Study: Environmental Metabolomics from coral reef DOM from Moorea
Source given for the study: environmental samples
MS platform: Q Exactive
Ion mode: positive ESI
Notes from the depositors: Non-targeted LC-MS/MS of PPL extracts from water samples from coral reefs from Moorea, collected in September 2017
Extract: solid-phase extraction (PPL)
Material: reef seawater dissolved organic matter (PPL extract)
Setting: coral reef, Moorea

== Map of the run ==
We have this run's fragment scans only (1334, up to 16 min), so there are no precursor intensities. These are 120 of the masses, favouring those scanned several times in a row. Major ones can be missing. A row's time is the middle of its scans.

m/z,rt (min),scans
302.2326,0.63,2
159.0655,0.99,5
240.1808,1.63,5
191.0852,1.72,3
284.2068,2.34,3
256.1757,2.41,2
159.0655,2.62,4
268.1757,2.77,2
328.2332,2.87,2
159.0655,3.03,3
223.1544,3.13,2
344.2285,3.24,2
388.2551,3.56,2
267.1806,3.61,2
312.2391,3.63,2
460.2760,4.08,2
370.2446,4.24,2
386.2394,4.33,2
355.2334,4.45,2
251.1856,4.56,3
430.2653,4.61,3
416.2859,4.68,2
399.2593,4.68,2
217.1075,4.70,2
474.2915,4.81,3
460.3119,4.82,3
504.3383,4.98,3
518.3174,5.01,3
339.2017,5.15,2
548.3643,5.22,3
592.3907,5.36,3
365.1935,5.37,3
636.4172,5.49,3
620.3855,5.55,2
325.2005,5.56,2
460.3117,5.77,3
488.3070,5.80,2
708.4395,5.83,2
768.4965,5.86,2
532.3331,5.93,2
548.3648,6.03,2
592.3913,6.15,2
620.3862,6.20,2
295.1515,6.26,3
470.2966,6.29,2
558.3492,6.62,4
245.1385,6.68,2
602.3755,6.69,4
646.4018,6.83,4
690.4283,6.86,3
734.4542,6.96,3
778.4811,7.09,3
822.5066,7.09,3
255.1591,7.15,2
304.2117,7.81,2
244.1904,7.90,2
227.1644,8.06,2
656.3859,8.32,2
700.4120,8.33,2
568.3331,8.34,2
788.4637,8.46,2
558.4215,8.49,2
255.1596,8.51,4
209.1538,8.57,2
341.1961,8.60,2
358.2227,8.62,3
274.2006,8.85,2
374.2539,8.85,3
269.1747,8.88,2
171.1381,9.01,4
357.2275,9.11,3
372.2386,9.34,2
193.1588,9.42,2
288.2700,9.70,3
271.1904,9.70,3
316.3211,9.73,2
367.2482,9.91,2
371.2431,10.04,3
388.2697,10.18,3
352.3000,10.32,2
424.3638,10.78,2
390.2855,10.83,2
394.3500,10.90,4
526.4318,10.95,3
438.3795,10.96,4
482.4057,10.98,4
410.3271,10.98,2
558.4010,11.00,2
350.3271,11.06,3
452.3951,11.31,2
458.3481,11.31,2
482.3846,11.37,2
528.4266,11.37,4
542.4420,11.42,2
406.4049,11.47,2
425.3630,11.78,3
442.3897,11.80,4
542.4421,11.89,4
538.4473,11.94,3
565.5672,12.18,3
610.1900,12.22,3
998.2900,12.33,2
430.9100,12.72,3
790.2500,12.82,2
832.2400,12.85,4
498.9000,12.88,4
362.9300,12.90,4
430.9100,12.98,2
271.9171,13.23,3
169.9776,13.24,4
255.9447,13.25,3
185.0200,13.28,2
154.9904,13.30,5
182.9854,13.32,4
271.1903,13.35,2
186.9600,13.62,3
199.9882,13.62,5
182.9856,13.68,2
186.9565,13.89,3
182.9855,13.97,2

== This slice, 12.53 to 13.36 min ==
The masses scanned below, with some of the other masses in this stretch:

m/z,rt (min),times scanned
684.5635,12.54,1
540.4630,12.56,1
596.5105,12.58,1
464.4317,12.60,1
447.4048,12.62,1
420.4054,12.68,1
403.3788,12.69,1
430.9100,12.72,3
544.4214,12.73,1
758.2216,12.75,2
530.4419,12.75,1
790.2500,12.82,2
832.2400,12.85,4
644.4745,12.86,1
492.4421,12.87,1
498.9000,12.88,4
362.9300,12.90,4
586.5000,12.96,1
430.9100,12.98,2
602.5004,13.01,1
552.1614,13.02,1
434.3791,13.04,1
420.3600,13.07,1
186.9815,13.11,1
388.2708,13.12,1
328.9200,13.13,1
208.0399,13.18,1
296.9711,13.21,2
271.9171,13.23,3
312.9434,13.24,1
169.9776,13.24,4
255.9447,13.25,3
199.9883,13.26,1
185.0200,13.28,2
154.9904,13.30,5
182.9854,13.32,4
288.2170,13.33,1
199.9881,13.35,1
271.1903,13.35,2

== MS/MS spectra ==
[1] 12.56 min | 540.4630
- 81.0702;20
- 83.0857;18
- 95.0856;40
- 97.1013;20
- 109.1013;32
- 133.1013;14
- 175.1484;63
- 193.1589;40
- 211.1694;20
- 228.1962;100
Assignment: Best ion formula, uncertain: C32H62NO5+. (p = 0.76).
Assigned peaks: 81.0702 C6H9+ | 83.0857 C6H11+ | 95.0856 C7H11+ | 97.1013 C7H13+ | 109.1013 C8H13+ | 133.1013 C10H13+ | 175.1484 C13H19+ | 193.1589 C13H21O+ | 211.1694 C13H23O2+ | 228.1962 C13H26NO2+

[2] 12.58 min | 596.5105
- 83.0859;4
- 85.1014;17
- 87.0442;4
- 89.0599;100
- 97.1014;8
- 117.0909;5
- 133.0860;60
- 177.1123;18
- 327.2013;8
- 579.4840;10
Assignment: C32H70NO8+; most likely C32H66O8 as [M+NH4]+. No structure assigned. (p = 0.96). Class: Organooxygen compounds.
Possible structures for C32H66O8 [M+NH4]+ (probability): CCCCCCCCCCCCCCCCCCOCCOCCOCCOCCOCCOCCOCCO, p=0.51 | other, p=0.49
Assigned peaks: 83.0859 C6H11+ | 85.1014 C6H13+ | 87.0442 C4H7O2+ | 97.1014 C7H13+ | 117.0909 C6H13O2+ | 327.2013 C14H31O8+ | 579.4840 C32H67O8+ loss of NH3

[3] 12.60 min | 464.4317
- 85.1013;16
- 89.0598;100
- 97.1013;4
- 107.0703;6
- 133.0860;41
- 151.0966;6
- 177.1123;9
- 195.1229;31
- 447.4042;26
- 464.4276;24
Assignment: Tentatively 2-[2-[2-(2-octadecoxyethoxy)ethoxy]ethoxy]ethanol, CCCCCCCCCCCCCCCCCCOCCOCCOCCOCCO or a related isomer (C26H54O5, [M+NH4]+). (p = 0.69). Class: Organooxygen compounds.
Assigned peaks: 85.1013 C6H13+ | 97.1013 C7H13+ | 107.0703 C4H11O3+ | 151.0966 C6H15O4+ | 195.1229 C8H19O5+ | 447.4042 C26H55O5+ loss of NH3 | 464.4276 C26H58NO5+ (precursor)

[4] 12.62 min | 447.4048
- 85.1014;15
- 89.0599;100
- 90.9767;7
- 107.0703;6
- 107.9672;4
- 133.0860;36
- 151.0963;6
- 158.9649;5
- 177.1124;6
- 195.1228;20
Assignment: Elutes with scan 3, and the two masses fit one molecule, C26H54O5, as [M+NH4]+ there and [M+H]+ here. That would make the ion C26H55O5+.
Possible structures for C26H54O5 [M+H]+ (probability): 2-[2-[2-(2-octadecoxyethoxy)ethoxy]ethoxy]ethanol, CCCCCCCCCCCCCCCCCCOCCOCCOCCOCCO, p=0.49 | other, p=0.51
Assigned peaks: 85.1014 C6H13+ | 107.0703 C4H11O3+ | 151.0963 C6H15O4+ | 195.1228 C8H19O5+

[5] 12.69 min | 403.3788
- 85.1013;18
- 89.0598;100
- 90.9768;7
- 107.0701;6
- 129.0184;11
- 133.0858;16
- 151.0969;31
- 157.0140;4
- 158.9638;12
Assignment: Tentatively 2-[2-(2-octadecoxyethoxy)ethoxy]ethanol, CCCCCCCCCCCCCCCCCCOCCOCCOCCO or a related isomer (C24H50O4, [M+H]+). (p = 0.57). Class: Organooxygen compounds.
Assigned peaks: 85.1013 C6H13+ | 107.0701 C4H11O3+ | 151.0969 C6H15O4+

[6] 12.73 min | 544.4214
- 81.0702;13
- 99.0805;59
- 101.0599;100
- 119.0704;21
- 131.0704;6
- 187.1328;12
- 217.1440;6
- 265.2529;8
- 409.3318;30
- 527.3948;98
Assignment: C30H58NO7+; most likely C30H54O7 as [M+NH4]+. No structure assigned. (p = 0.97).
Assigned peaks: 81.0702 C6H9+ | 99.0805 C6H11O+ | 101.0599 C5H9O2+ | 119.0704 C5H11O3+ | 131.0704 C6H11O3+ | 187.1328 C10H19O3+ | 217.1440 C11H21O4+ | 265.2529 C18H33O+ | 409.3318 C25H45O4+ | 527.3948 C30H55O7+ loss of NH3

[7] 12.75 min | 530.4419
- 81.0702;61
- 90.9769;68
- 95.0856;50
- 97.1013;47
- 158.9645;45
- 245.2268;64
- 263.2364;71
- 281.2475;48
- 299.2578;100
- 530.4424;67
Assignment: C30H60NO6+; most likely C30H56O6 as [M+NH4]+. No structure assigned. (p = 0.89).
Assigned peaks: 81.0702 C6H9+ | 95.0856 C7H11+ | 97.1013 C7H13+ | 245.2268 C18H29+ | 263.2364 C18H31O+ | 281.2475 C18H33O2+ | 299.2578 C18H35O3+ | 530.4424 C30H60NO6+ (precursor)

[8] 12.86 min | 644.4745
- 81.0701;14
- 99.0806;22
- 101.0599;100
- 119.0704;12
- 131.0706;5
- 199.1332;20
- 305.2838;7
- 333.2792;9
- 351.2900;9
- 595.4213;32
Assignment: C35H66NO9+; most likely C35H62O9 as [M+NH4]+. No structure assigned. (p = 0.97).
Assigned peaks: 81.0701 C6H9+ | 99.0806 C6H11O+ | 101.0599 C5H9O2+ | 119.0704 C5H11O3+ | 131.0706 C6H11O3+ | 199.1332 C11H19O3+ | 305.2838 C21H37O+ | 333.2792 C22H37O2+ | 351.2900 C22H39O3+ | 595.4213 C34H59O8+

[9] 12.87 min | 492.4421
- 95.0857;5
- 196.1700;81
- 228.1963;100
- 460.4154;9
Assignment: Composition C31H58NO3+; not identified further. (p = 0.97).
Assigned peaks: 95.0857 C7H11+ | 196.1700 C12H22NO+ | 228.1963 C13H26NO2+ | 460.4154 C30H54NO2+ loss of CH4O

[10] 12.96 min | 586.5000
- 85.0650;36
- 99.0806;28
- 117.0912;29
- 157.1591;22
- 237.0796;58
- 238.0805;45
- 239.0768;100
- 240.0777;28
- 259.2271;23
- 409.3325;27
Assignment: Small ions: 157.1591 C10H21O+, 117.0912 C6H13O2+, 99.0806 C6H11O+, 85.0650 C5H9O+.

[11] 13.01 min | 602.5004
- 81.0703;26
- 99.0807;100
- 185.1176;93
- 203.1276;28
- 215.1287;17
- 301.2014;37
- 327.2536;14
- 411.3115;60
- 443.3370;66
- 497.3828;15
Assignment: Best ion formula, uncertain: C34H68NO7+. (p = 0.57).
Assigned peaks: 81.0703 C6H9+ | 99.0807 C6H11O+ | 185.1176 C10H17O3+ | 203.1276 C10H19O4+ | 215.1287 C11H19O4+ | 301.2014 C16H29O5+ | 327.2536 C19H35O4+ | 443.3370 C25H47O6+

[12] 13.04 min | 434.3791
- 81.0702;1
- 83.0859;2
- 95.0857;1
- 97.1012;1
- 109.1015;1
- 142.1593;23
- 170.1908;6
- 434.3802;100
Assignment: Level 4: C31H48N+.
Assigned peaks: 81.0702 C6H9+ | 83.0859 C6H11+ | 95.0857 C7H11+ | 97.1012 C7H13+ | 109.1015 C8H13+ | 142.1593 C9H20N+ | 170.1908 C11H24N+ | 434.3802 C31H48N+ (precursor)

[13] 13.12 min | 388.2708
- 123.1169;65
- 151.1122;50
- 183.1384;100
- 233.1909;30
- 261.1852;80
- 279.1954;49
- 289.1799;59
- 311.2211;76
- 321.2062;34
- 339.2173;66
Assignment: C20H38NO6+; most likely C20H34O6 as [M+NH4]+. No structure assigned. (p = 0.98).
Assigned peaks: 123.1169 C9H15+ | 151.1122 C10H15O+ | 183.1384 C11H19O2+ | 261.1852 C17H25O2+ | 279.1954 C17H27O3+ | 289.1799 C18H25O3+ | 311.2211 C18H31O4+ loss of C2H7NO2 | 321.2062 C19H29O4+ | 339.2173 C19H31O5+

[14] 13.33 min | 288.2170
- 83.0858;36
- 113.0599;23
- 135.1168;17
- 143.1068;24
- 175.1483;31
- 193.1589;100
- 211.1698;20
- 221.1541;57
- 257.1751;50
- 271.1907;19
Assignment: Composition C15H30NO4+; not identified further. (p = 1.00).
Assigned peaks: 83.0858 C6H11+ | 113.0599 C6H9O2+ | 135.1168 C10H15+ | 143.1068 C8H15O2+ | 175.1483 C13H19+ | 193.1589 C13H21O+ | 211.1698 C13H23O2+ loss of C2H7NO2 | 221.1541 C14H21O2+ | 257.1751 C14H25O4+ loss of CH5N | 271.1907 C15H27O4+ loss of NH3

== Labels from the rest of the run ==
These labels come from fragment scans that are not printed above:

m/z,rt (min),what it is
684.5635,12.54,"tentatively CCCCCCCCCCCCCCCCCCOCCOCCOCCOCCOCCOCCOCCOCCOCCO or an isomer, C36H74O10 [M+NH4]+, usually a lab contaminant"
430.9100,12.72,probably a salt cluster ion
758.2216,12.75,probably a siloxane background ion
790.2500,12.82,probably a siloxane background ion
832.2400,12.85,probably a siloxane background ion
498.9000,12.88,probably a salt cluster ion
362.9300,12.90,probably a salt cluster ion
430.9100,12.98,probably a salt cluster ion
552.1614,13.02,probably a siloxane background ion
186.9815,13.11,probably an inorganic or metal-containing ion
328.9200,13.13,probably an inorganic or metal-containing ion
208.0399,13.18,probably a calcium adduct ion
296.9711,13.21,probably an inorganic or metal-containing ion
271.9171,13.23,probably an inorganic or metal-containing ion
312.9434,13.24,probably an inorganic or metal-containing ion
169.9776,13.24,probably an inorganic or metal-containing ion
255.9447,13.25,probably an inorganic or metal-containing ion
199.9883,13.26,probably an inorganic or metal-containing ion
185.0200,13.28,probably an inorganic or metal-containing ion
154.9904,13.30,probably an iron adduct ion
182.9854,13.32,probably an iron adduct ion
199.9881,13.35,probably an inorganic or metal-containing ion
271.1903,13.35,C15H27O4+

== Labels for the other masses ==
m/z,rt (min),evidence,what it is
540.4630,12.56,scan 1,tentatively C32H62NO5+
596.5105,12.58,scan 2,"probably C32H66O8 [M+NH4]+, in a PEG-type series, so probably a contaminant"
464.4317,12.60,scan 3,"tentatively 2-[2-[2-(2-octadecoxyethoxy)ethoxy]ethoxy]ethanol or an isomer, C26H54O5 [M+NH4]+, usually a lab contaminant"
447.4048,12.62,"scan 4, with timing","probably [M+H]+ of the molecule that gives 464.4317 (C26H54O5), usually a lab contaminant"
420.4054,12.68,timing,"probably [M+NH4]+ of the molecule that gives 403.3788 (tentatively 2-[2-(2-octadecoxyethoxy)ethoxy]ethanol or an isomer), usually a lab contaminant"
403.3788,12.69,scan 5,"tentatively 2-[2-(2-octadecoxyethoxy)ethoxy]ethanol or an isomer, C24H50O4 [M+H]+, usually a lab contaminant"
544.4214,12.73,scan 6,probably C30H54O7 [M+NH4]+
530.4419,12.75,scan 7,probably C30H56O6 [M+NH4]+
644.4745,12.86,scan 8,probably C35H62O9 [M+NH4]+
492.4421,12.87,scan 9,C31H58NO3+
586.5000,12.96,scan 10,unknown
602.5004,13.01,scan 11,tentatively C34H68NO7+
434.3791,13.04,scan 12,C31H48N+
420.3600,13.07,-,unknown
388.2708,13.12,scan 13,probably C20H34O6 [M+NH4]+
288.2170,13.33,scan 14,C15H30NO4+

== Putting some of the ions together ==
- At 12.60 min, 2 masses probably come from one molecule, tentatively 2-[2-[2-(2-octadecoxyethoxy)ethoxy]ethoxy]ethanol or an isomer (C26H54O5), usually a lab contaminant: 464.4317 [M+NH4]+ and 447.4048 [M+H]+.
- At 12.69 min, 2 masses probably come from one molecule, tentatively 2-[2-(2-octadecoxyethoxy)ethoxy]ethanol or an isomer (C24H50O4), usually a lab contaminant: 403.3788 [M+H]+ and 420.4054 [M+NH4]+.